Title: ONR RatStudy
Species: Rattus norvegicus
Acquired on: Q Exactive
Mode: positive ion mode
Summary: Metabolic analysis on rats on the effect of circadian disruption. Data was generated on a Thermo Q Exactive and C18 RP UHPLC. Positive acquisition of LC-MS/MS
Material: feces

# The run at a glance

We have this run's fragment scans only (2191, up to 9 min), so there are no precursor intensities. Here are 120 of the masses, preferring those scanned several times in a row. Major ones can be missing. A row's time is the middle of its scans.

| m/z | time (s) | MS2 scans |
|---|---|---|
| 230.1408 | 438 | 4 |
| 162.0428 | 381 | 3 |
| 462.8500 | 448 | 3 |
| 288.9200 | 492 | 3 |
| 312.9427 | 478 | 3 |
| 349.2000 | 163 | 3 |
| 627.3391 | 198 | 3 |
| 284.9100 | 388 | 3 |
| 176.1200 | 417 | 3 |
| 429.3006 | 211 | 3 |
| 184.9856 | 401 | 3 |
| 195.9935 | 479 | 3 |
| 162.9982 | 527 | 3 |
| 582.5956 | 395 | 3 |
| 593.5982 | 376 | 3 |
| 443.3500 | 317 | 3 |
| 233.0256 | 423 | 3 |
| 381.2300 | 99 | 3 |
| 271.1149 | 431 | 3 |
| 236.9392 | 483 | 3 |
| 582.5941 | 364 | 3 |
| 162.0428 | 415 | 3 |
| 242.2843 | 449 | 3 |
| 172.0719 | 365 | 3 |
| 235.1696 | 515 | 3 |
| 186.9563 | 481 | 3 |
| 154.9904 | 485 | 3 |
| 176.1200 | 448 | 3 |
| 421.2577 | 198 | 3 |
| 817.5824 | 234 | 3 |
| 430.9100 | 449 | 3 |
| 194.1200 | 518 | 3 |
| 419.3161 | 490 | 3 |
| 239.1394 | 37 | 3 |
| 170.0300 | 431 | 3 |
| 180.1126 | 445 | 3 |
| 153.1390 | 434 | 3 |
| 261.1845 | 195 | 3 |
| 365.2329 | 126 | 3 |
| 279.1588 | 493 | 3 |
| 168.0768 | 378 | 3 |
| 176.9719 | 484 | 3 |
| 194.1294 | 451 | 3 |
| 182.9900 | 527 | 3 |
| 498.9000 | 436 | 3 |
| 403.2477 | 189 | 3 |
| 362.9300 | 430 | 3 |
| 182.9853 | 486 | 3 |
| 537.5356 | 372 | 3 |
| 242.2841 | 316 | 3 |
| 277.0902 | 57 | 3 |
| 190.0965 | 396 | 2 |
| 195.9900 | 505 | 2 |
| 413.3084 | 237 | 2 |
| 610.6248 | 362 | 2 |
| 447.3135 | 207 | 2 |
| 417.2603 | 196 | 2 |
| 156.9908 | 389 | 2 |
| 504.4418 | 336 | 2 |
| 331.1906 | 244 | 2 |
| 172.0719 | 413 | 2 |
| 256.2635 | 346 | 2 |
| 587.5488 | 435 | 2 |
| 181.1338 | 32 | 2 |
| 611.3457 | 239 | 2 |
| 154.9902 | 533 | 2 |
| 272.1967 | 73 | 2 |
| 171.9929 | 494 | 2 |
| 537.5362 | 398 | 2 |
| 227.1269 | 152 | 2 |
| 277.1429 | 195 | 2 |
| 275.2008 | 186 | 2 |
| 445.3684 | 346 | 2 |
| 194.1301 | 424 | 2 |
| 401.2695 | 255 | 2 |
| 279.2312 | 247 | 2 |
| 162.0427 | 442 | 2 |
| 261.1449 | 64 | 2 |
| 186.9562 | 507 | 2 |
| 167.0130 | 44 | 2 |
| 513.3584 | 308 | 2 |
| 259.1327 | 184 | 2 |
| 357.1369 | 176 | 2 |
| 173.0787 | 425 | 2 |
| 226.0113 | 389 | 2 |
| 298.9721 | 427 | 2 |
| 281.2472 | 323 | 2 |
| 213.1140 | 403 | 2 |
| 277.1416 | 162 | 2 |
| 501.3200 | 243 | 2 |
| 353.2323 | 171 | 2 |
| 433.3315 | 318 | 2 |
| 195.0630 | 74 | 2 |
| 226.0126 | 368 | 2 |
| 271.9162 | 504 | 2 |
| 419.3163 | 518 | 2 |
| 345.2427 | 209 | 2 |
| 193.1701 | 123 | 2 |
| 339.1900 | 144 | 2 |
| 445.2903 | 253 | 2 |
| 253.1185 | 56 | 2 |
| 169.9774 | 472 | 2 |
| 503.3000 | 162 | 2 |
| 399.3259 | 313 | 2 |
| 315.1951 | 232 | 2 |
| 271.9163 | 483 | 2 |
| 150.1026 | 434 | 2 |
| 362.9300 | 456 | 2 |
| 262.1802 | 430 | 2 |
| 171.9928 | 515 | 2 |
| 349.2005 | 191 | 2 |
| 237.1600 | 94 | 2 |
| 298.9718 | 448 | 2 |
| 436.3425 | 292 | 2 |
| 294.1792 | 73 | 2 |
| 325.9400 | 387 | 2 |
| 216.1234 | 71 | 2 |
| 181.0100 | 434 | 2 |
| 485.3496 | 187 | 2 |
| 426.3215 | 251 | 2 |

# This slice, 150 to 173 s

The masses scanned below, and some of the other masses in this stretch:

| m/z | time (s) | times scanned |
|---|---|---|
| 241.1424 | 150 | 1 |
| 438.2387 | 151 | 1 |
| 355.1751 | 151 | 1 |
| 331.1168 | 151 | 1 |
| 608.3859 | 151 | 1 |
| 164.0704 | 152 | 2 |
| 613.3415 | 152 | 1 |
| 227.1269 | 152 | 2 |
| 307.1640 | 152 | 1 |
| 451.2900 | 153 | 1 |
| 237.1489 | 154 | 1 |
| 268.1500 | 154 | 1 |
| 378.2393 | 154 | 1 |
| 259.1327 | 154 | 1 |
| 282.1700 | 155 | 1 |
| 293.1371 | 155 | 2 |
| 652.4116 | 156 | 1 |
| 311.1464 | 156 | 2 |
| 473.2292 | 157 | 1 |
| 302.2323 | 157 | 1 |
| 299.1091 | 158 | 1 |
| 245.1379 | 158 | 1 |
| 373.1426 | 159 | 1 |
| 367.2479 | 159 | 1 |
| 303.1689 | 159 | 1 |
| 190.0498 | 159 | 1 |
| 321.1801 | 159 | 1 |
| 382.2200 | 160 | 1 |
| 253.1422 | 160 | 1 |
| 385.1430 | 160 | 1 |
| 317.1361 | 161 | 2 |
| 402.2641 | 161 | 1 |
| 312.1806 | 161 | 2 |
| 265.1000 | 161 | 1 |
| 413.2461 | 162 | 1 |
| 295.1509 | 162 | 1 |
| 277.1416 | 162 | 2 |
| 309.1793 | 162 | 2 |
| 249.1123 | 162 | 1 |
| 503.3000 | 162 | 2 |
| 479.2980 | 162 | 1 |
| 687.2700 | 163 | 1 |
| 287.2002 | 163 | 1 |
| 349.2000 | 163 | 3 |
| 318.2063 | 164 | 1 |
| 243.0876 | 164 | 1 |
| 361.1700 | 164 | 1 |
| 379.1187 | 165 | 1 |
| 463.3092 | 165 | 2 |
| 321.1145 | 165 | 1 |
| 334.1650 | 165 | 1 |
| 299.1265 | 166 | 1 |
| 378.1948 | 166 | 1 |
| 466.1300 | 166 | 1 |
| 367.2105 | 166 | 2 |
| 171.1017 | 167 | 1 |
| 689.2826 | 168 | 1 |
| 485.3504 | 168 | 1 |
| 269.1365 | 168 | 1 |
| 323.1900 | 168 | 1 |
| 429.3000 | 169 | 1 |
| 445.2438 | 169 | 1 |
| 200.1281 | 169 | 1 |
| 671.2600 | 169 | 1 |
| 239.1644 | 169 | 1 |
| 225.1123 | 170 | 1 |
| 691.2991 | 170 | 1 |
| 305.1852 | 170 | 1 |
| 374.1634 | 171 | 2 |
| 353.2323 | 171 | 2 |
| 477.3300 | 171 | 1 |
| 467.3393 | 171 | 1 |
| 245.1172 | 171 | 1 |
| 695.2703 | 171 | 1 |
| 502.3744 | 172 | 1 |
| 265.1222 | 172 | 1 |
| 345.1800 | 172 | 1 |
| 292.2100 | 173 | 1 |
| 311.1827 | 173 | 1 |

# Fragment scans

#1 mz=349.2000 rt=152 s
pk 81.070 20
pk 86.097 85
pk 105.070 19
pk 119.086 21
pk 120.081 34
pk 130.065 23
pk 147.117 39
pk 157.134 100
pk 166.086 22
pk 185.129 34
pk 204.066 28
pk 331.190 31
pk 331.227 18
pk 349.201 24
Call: Precursor loses H2O to 331.190. Low-mass fragments fit 147.117 C11H15+, 130.065 C9H8N+, 120.081 C8H10N+, 119.086 C9H11+, 105.070 C8H9+, 86.097 C5H12N+, 81.070 C6H9+. No confident formula. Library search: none.

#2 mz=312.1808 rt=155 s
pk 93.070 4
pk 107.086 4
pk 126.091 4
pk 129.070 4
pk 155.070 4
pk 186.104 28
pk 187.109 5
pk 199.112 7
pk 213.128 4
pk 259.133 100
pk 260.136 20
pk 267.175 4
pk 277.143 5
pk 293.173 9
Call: Best ion formula, uncertain: C16H26NO5+. A better scan would help confirm this.
Peaks:
- 277.143 C16H21O4+
- 259.133 C16H19O3+
- 199.112 C14H15O+
- 186.104 C13H14O+•
- 129.070 C10H9+

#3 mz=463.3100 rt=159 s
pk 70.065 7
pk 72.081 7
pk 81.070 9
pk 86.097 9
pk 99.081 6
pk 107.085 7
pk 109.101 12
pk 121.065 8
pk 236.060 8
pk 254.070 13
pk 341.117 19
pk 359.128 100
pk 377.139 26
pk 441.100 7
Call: Low-mass fragments fit 109.101 C8H13+, 107.085 C8H11+, 86.097 C5H12N+, 81.070 C6H9+, 72.081 C4H10N+, 70.065 C4H8N+. No confident formula. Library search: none.

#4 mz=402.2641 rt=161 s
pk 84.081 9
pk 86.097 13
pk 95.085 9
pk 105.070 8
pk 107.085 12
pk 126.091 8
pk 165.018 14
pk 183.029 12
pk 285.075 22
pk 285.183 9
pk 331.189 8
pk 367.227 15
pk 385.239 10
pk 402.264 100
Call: Best ion formula, uncertain: C24H36NO4+.
Chance of each structure for C24H32O4 [M+NH4]+:
- Resibufogenin, CC12CCC(O)CC1CCC1C2CCC2(C)C(c3ccc(=O)oc3)CC3OC312 (26%)
- none of these (74%)
Peaks:
- 402.264 precursor
- 385.239 C24H33O4+
- 367.227 C24H31O3+
- 331.189 C20H27O4+
- 285.183 C19H25O2+
- 165.018 C8H5O4+
- 126.091 C7H12NO+
- 107.085 C8H11+
- 105.070 C8H9+
- 95.085 C7H11+
- 86.097 C5H12N+
- 84.081 C5H10N+

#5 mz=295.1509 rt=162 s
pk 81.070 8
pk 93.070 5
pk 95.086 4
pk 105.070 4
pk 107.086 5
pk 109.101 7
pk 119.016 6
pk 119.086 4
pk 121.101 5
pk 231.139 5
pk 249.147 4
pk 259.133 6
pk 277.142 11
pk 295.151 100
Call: Precursor loses H2O to 277.142. Candidate ion formulas, none certain: C12H27N2O2S2+ 0.60. The first would be C12H26N2O2S2 as [M+H]+. If C12H27N2O2S2+: fragments: 277.142 C12H25N2OS2+, 249.147 C11H25N2S2+, 119.086 C9H11+, 119.016 C4H7O2S+, 109.101 C8H13+, 107.086 C8H11+, 105.070 C8H9+, 95.086 C7H11+, 93.070 C7H9+, 81.070 C6H9+. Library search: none.

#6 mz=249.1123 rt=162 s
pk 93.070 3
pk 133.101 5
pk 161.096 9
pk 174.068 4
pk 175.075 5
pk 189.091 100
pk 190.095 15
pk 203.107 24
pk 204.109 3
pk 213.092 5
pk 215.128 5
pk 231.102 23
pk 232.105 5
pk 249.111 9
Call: C14H17O4+; most likely C14H16O4 as [M+H]+. No structure assigned.
Chance of each structure for C14H16O4 [M+H]+:
- CC1=C2CC34CC(=O)OC3CC(C)(O4)C2CC1=O (12%)
- Dykellic acid, C=C1C=C(CCC(=O)O)C(=O)OC1C=CC=CC (4%)
- CC1CCC23CC(=O)OC2C2(C)C(=O)C=CC12O3 (3%)
- none of these (81%)
Peaks:
- 249.111 precursor
- 231.102 C14H15O3+
- 213.092 C14H13O2+
- 203.107 C13H15O2+
- 189.091 C12H13O2+
- 175.075 C11H11O2+
- 161.096 C11H13O+
- 133.101 C10H13+

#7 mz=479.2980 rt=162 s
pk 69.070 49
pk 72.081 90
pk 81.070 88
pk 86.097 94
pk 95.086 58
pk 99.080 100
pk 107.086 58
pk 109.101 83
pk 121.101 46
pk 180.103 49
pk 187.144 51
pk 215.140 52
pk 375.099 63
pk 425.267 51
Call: Precursor loses 3 H2O to 425.267. Low-mass fragments fit 109.101 C8H13+, 107.086 C8H11+, 95.086 C7H11+, 86.097 C5H12N+, 81.070 C6H9+, 72.081 C4H10N+, 69.070 C5H9+. Candidate ion formulas, none certain: C22H43N2O9+ 0.21. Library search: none.

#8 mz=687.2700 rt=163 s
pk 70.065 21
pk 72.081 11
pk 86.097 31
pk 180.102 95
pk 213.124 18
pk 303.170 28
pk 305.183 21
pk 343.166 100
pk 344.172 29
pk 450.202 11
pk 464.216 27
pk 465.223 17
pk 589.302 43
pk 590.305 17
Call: Best ion formula, uncertain: C33H43N4O10S+.
Peaks:
- 589.302 C33H41N4O6+
- 450.202 C25H28N3O5+
- 303.170 C17H23N2O3+
- 213.124 C10H17N2O3+
- 180.102 C10H14NO2+
- 86.097 C5H12N+
- 72.081 C4H10N+
- 70.065 C4H8N+

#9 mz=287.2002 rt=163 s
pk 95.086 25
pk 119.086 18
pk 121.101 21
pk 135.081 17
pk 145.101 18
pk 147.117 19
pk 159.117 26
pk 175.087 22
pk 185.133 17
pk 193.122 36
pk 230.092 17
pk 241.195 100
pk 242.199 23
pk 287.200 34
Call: Composition C19H27O2+; not identified further.
Peaks:
- 287.200 precursor
- 241.195 C18H25+
- 193.122 C12H17O2+
- 185.133 C14H17+
- 159.117 C12H15+
- 147.117 C11H15+
- 145.101 C11H13+
- 135.081 C9H11O+
- 119.086 C9H11+
- 95.086 C7H11+

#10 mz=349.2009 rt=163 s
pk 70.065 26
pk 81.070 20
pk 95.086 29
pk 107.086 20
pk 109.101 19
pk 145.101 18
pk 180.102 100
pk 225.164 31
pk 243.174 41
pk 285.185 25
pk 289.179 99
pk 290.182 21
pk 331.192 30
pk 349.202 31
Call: Precursor loses H2O to 331.192, C2H4O2 to 289.179, CH2O2 + H2O to 285.185. Low-mass fragments fit 145.101 C11H13+, 109.101 C8H13+, 107.086 C8H11+, 95.086 C7H11+, 81.070 C6H9+, 70.065 C4H8N+. No confident formula. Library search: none.

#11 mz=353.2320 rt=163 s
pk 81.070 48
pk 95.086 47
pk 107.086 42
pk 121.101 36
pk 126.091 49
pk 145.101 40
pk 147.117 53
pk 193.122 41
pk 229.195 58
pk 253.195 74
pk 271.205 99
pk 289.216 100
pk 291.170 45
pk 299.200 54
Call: C20H33O5+; most likely C20H32O5 as [M+H]+. No structure assigned.
Peaks:
- 299.200 C20H27O2+
- 289.216 C19H29O2+
- 271.205 C19H27O+
- 253.195 C19H25+
- 229.195 C17H25+
- 193.122 C12H17O2+
- 147.117 C11H15+
- 145.101 C11H13+
- 107.086 C8H11+
- 95.086 C7H11+
- 81.070 C6H9+

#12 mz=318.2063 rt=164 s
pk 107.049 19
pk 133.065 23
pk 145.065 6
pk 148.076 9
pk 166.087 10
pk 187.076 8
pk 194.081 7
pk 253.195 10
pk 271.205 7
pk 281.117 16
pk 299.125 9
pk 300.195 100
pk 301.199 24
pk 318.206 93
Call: Composition C19H28NO3+; not identified further.
Peaks:
- 318.206 precursor
- 300.195 C19H26NO2+
- 194.081 C10H12NO3+
- 187.076 C12H11O2+
- 166.087 C9H12NO2+
- 148.076 C9H10NO+
- 145.065 C10H9O+
- 133.065 C9H9O+
- 107.049 C7H7O+

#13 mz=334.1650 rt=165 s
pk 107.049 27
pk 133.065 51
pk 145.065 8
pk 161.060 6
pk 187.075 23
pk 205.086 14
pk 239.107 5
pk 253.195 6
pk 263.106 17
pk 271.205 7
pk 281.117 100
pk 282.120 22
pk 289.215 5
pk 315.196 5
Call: C18H24NO5+; most likely C18H20O5 as [M+NH4]+. No structure assigned.
Peaks:
- 281.117 C18H17O3+
- 263.106 C18H15O2+
- 239.107 C16H15O2+
- 205.086 C12H13O3+
- 187.075 C12H11O2+
- 161.060 C10H9O2+
- 145.065 C10H9O+
- 133.065 C9H9O+
- 107.049 C7H7O+

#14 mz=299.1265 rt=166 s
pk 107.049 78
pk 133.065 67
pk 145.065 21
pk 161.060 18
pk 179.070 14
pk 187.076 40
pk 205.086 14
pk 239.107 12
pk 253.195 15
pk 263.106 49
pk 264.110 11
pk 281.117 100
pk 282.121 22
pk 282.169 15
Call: Elutes with scan 13, and the two masses fit one molecule, C18H20O5, as [M+NH4]+ there and [M+H-H2O]+ here. From this scan alone: C18H18O4, [M+H]+: Enterolactone or an isomer (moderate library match). c1ccc(CC2C(=O)OCC2Cc2cccc(O)c2)cc1O. Class: Furanoid lignans.
Peaks:
- 281.117 C18H17O3+
- 263.106 C18H15O2+
- 239.107 C16H15O2+
- 205.086 C12H13O3+
- 187.076 C12H11O2+
- 179.070 C10H11O3+
- 161.060 C10H9O2+
- 145.065 C10H9O+
- 133.065 C9H9O+
- 107.049 C7H7O+

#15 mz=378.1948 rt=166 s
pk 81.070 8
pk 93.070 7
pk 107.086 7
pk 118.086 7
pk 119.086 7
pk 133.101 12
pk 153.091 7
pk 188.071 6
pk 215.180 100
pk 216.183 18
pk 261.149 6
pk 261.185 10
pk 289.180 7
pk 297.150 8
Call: Low-mass fragments fit 133.101 C10H13+, 119.086 C9H11+, 118.086 C5H12NO2+, 107.086 C8H11+, 93.070 C7H9+, 81.070 C6H9+. Candidate ion formulas, none certain: C20H29ClN3O2+ 0.21. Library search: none.

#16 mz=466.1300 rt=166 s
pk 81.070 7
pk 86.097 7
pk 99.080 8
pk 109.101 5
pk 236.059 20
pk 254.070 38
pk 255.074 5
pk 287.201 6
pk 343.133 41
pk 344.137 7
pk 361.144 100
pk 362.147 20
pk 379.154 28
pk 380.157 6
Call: Low-mass fragments fit 86.097 C5H12N+, 81.070 C6H9+. Candidate ion formulas, none certain: C23H25NNaO6S+ 0.12. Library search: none.

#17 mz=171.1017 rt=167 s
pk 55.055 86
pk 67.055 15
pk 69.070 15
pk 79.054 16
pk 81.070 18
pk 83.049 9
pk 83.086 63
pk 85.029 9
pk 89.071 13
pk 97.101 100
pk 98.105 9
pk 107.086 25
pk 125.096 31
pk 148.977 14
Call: Composition C9H15O3+; not identified further. Likely class: Lactones.
Peaks:
- 125.096 C8H13O+
- 107.086 C8H11+
- 97.101 C7H13+
- 85.029 C4H5O2+
- 83.086 C6H11+
- 83.049 C5H7O+
- 81.070 C6H9+
- 79.054 C6H7+
- 69.070 C5H9+
- 67.055 C5H7+
- 55.055 C4H7+

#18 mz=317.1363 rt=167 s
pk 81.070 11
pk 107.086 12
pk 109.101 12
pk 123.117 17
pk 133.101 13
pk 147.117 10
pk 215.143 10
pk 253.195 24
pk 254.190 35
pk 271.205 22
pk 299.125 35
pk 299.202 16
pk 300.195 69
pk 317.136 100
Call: Elutes with scan 13, and together they fit one molecule, C18H20O5, as [M+NH4]+ there and [M+H]+ here. Going by this scan only: C16H22NaO5+; most likely C16H22O5 as [M+Na]+. No structure assigned.
Chance of each structure for C16H22O5 [M+Na]+:
- Tocopheronic acid, CC1=C(C)C(=O)C(CCC(C)(O)CCC(=O)O)=C(C)C1=O (14%)
- none of these (86%)
Peaks:
- 317.136 precursor
- 299.125 C16H20NaO4+
- 215.143 C15H19O+
- 147.117 C11H15+
- 133.101 C10H13+
- 123.117 C9H15+
- 109.101 C8H13+
- 107.086 C8H11+
- 81.070 C6H9+

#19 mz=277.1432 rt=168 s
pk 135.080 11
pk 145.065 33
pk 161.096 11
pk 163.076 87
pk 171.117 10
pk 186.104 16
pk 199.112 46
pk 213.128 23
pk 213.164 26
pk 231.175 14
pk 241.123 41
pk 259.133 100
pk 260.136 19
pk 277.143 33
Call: Composition C16H21O4+; not identified further.
Peaks:
- 277.143 precursor
- 259.133 C16H19O3+
- 241.123 C16H17O2+
- 213.128 C15H17O+
- 199.112 C14H15O+
- 186.104 C13H14O+•
- 171.117 C13H15+
- 163.076 C10H11O2+
- 161.096 C11H13O+
- 145.065 C10H9O+
- 135.080 C9H11O+

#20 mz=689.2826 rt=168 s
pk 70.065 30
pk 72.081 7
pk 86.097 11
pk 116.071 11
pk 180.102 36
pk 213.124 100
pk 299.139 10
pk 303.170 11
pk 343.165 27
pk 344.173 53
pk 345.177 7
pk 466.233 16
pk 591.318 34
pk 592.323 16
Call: Low-mass fragments fit 116.071 C5H10NO2+, 86.097 C5H12N+, 72.081 C4H10N+, 70.065 C4H8N+. No confident formula. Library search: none.

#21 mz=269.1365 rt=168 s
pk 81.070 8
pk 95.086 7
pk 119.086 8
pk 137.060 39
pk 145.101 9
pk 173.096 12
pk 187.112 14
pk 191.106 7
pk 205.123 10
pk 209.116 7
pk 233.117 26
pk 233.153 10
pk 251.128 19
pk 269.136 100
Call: Precursor loses C2H4O2 to 209.116. Low-mass fragments fit 145.101 C11H13+, 119.086 C9H11+, 95.086 C7H11+, 81.070 C6H9+. No confident formula. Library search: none. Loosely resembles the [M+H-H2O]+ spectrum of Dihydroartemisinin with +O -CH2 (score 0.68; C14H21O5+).

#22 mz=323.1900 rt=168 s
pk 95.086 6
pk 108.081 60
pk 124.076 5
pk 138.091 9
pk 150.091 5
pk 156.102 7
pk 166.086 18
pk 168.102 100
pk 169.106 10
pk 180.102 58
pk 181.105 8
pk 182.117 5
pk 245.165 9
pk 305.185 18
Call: Low-mass fragments fit 108.081 C7H10N+, 95.086 C7H11+. No confident formula. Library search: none.

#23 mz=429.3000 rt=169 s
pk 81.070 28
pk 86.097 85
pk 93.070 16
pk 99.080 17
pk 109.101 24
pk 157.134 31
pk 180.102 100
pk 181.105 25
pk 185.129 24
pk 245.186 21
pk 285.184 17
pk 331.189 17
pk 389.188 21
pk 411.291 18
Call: Precursor loses H2O to 411.291. Low-mass fragments fit 109.101 C8H13+, 93.070 C7H9+, 86.097 C5H12N+, 81.070 C6H9+. No confident formula. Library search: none.

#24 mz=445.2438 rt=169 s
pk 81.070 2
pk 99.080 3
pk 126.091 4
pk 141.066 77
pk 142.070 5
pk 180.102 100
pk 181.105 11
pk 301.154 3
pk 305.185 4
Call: Low-mass fragments fit 141.066 C6H9N2O2+. Candidate ion formulas, none certain: C23H33N4O5+ 0.16. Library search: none.

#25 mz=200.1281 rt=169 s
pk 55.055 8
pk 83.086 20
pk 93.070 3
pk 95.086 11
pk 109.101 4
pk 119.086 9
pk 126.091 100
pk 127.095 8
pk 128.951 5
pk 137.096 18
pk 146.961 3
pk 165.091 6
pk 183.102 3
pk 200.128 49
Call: C10H18NO3+; most likely C10H17NO3 as [M+H]+. No structure assigned.
Peaks:
- 200.128 precursor
- 165.091 C10H13O2+
- 137.096 C9H13O+
- 126.091 C7H12NO+
- 119.086 C9H11+
- 95.086 C7H11+
- 83.086 C6H11+
- 55.055 C4H7+

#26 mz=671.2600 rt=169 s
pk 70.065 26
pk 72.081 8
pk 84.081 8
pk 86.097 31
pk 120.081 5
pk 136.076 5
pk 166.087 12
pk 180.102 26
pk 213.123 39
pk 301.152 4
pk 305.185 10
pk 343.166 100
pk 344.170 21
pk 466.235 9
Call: Low-mass fragments fit 86.097 C5H12N+, 84.081 C5H10N+, 72.081 C4H10N+, 70.065 C4H8N+. No confident formula. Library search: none.

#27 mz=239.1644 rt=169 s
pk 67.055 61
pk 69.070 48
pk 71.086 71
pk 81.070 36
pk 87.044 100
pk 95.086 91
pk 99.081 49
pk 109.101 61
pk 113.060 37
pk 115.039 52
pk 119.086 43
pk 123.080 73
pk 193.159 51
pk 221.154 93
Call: Composition C14H23O3+; not identified further.
Peaks:
- 221.154 C14H21O2+
- 193.159 C13H21O+
- 123.080 C8H11O+
- 119.086 C9H11+
- 115.039 C5H7O3+
- 113.060 C6H9O2+
- 109.101 C8H13+
- 99.081 C6H11O+
- 95.086 C7H11+
- 87.044 C4H7O2+
- 81.070 C6H9+
- 71.086 C5H11+
- 69.070 C5H9+
- 67.055 C5H7+

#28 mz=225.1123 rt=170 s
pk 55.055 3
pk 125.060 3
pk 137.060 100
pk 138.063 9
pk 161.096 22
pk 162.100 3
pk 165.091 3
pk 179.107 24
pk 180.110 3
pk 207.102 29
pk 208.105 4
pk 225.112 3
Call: C12H17O4+; most likely C12H16O4 as [M+H]+. No structure assigned.
Peaks:
- 225.112 precursor
- 207.102 C12H15O3+
- 179.107 C11H15O2+
- 161.096 C11H13O+
- 137.060 C8H9O2+

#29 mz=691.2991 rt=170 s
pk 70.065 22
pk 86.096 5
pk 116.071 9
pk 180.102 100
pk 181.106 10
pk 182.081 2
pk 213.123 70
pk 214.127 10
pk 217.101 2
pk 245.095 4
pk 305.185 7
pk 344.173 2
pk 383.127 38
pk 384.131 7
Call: Low-mass fragments fit 116.071 C5H10NO2+, 70.065 C4H8N+. Candidate ion formulas, none certain: C37H47N4O5S2+ 0.25. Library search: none.

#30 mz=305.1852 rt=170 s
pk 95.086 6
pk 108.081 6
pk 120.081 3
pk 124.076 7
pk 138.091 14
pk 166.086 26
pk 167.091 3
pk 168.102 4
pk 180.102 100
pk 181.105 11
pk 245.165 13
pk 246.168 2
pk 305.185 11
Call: Composition C17H25N2O3+; not identified further.
Peaks:
- 305.185 precursor
- 245.165 C15H21N2O+
- 180.102 C10H14NO2+
- 168.102 C9H14NO2+
- 166.086 C9H12NO2+
- 138.091 C8H12NO+
- 124.076 C7H10NO+
- 108.081 C7H10N+
- 95.086 C7H11+

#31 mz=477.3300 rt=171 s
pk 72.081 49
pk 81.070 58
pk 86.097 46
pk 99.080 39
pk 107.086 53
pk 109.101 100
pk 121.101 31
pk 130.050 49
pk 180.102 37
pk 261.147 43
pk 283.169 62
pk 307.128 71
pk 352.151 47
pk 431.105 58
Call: Low-mass fragments fit 130.050 C5H8NO3+, 109.101 C8H13+, 107.086 C8H11+, 86.097 C5H12N+, 81.070 C6H9+, 72.081 C4H10N+. Candidate ion formulas, none certain: C27H45N2O5+ 0.16. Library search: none.

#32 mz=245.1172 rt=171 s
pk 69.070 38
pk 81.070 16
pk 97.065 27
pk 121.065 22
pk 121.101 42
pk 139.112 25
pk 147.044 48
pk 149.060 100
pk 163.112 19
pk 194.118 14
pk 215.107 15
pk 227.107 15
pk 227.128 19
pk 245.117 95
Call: Composition C15H17O3+; not identified further.
Peaks:
- 245.117 precursor
- 227.107 C15H15O2+
- 215.107 C14H15O2+
- 163.112 C11H15O+
- 149.060 C9H9O2+
- 147.044 C9H7O2+
- 121.065 C8H9O+
- 97.065 C6H9O+
- 81.070 C6H9+
- 69.070 C5H9+

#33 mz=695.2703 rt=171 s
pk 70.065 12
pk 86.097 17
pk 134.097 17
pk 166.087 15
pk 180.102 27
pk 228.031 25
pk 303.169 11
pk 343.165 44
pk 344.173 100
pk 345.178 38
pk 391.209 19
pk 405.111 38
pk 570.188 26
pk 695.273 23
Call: Low-mass fragments fit 134.097 C9H12N+, 86.097 C5H12N+, 70.065 C4H8N+. No confident formula. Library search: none.

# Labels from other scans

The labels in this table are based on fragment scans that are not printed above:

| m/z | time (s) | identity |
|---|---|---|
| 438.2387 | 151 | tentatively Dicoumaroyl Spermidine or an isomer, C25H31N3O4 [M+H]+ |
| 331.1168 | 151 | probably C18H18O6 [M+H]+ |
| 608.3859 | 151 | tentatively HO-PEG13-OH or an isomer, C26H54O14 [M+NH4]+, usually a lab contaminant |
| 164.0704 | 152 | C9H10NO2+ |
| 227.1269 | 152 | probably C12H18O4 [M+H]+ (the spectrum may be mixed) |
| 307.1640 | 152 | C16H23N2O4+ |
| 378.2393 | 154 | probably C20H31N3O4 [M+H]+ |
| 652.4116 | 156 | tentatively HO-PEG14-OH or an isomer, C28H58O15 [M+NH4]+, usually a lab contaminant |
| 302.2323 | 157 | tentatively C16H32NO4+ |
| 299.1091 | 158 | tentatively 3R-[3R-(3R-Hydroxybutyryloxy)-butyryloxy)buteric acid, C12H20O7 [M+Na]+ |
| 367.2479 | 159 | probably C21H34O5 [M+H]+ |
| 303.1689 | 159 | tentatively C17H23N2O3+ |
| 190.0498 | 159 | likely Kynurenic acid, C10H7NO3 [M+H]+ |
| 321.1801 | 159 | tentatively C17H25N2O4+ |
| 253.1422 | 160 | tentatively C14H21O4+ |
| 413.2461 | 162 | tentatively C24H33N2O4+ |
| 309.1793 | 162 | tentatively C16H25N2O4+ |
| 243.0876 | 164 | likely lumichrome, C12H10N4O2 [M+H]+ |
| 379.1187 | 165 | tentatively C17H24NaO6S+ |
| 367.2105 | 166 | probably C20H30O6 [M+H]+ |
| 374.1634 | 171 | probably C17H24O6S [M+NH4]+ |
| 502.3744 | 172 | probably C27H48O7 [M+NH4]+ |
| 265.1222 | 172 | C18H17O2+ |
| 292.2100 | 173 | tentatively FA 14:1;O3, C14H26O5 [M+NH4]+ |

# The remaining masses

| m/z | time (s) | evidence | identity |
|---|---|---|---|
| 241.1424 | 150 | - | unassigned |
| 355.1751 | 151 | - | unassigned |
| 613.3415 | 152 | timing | probably [M+Na]+ of the molecule that gives 608.3859 (tentatively HO-PEG13-OH or an isomer), usually a lab contaminant |
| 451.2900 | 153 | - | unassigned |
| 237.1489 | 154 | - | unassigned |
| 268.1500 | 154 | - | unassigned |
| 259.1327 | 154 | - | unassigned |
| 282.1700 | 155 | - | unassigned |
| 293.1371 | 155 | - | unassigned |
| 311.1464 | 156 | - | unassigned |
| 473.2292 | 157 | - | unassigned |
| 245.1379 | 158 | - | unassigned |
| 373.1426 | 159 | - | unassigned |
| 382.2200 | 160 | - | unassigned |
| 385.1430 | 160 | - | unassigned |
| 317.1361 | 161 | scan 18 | probably C16H22O5 [M+Na]+ |
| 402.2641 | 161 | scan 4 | tentatively C24H36NO4+ |
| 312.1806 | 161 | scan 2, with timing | probably [M+NH4]+ of the molecule that gives 317.1361 (C16H22O5) |
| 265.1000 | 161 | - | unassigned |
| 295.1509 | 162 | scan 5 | unassigned |
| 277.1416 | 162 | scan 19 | C16H21O4+ |
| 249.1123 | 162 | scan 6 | probably C14H16O4 [M+H]+ |
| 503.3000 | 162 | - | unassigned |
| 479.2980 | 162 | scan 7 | unassigned |
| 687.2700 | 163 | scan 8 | tentatively C33H43N4O10S+ |
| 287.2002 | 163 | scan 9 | C19H27O2+ |
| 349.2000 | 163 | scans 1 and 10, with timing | probably [M+H-H2O]+ of the molecule that gives 367.2105 (C20H30O6) |
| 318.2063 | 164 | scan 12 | C19H28NO3+ |
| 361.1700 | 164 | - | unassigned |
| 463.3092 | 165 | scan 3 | unassigned |
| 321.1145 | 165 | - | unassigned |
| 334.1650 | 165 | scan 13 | probably C18H20O5 [M+NH4]+ |
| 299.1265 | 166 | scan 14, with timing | tentatively Enterolactone or an isomer, C18H18O4 [M+H]+, though it may just be [M+H-H2O]+ of the molecule that gives 334.1650 (C18H20O5) |
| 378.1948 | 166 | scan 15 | unassigned |
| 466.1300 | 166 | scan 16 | unassigned |
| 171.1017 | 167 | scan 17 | C9H15O3+ |
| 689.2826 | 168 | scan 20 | unassigned |
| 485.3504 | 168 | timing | probably [M+H]+ of the molecule that gives 502.3744 (C27H48O7) |
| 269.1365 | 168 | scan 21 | unassigned |
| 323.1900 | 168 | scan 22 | unassigned |
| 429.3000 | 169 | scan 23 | unassigned |
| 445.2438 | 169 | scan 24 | unassigned |
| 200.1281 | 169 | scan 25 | probably C10H17NO3 [M+H]+ |
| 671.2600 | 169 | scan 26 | unassigned |
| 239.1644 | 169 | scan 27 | C14H23O3+ |
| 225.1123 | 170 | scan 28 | probably C12H16O4 [M+H]+ |
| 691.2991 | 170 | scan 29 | unassigned |
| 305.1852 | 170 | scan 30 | C17H25N2O3+ |
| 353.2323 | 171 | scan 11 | probably C20H32O5 [M+H]+ |
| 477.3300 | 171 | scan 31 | unassigned |
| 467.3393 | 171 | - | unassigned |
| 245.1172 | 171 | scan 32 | C15H17O3+ |
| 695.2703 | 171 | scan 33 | unassigned |
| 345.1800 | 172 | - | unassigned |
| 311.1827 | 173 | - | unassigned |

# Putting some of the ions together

- At 151 s, 2 masses probably come from one molecule, tentatively HO-PEG13-OH or an isomer (C26H54O14), usually a lab contaminant: 608.3859 [M+NH4]+ and 613.3415 [M+Na]+.
- At 161 s, 2 masses probably come from one molecule, C16H22O5: 317.1361 [M+Na]+ and 312.1806 [M+NH4]+.
- At 166 s, 2 masses probably come from one molecule, C20H30O6: 367.2105 [M+H]+ and 349.2000 [M+H-H2O]+.
- At 172 s, 2 masses probably come from one molecule, C27H48O7: 502.3744 [M+NH4]+ and 485.3504 [M+H]+.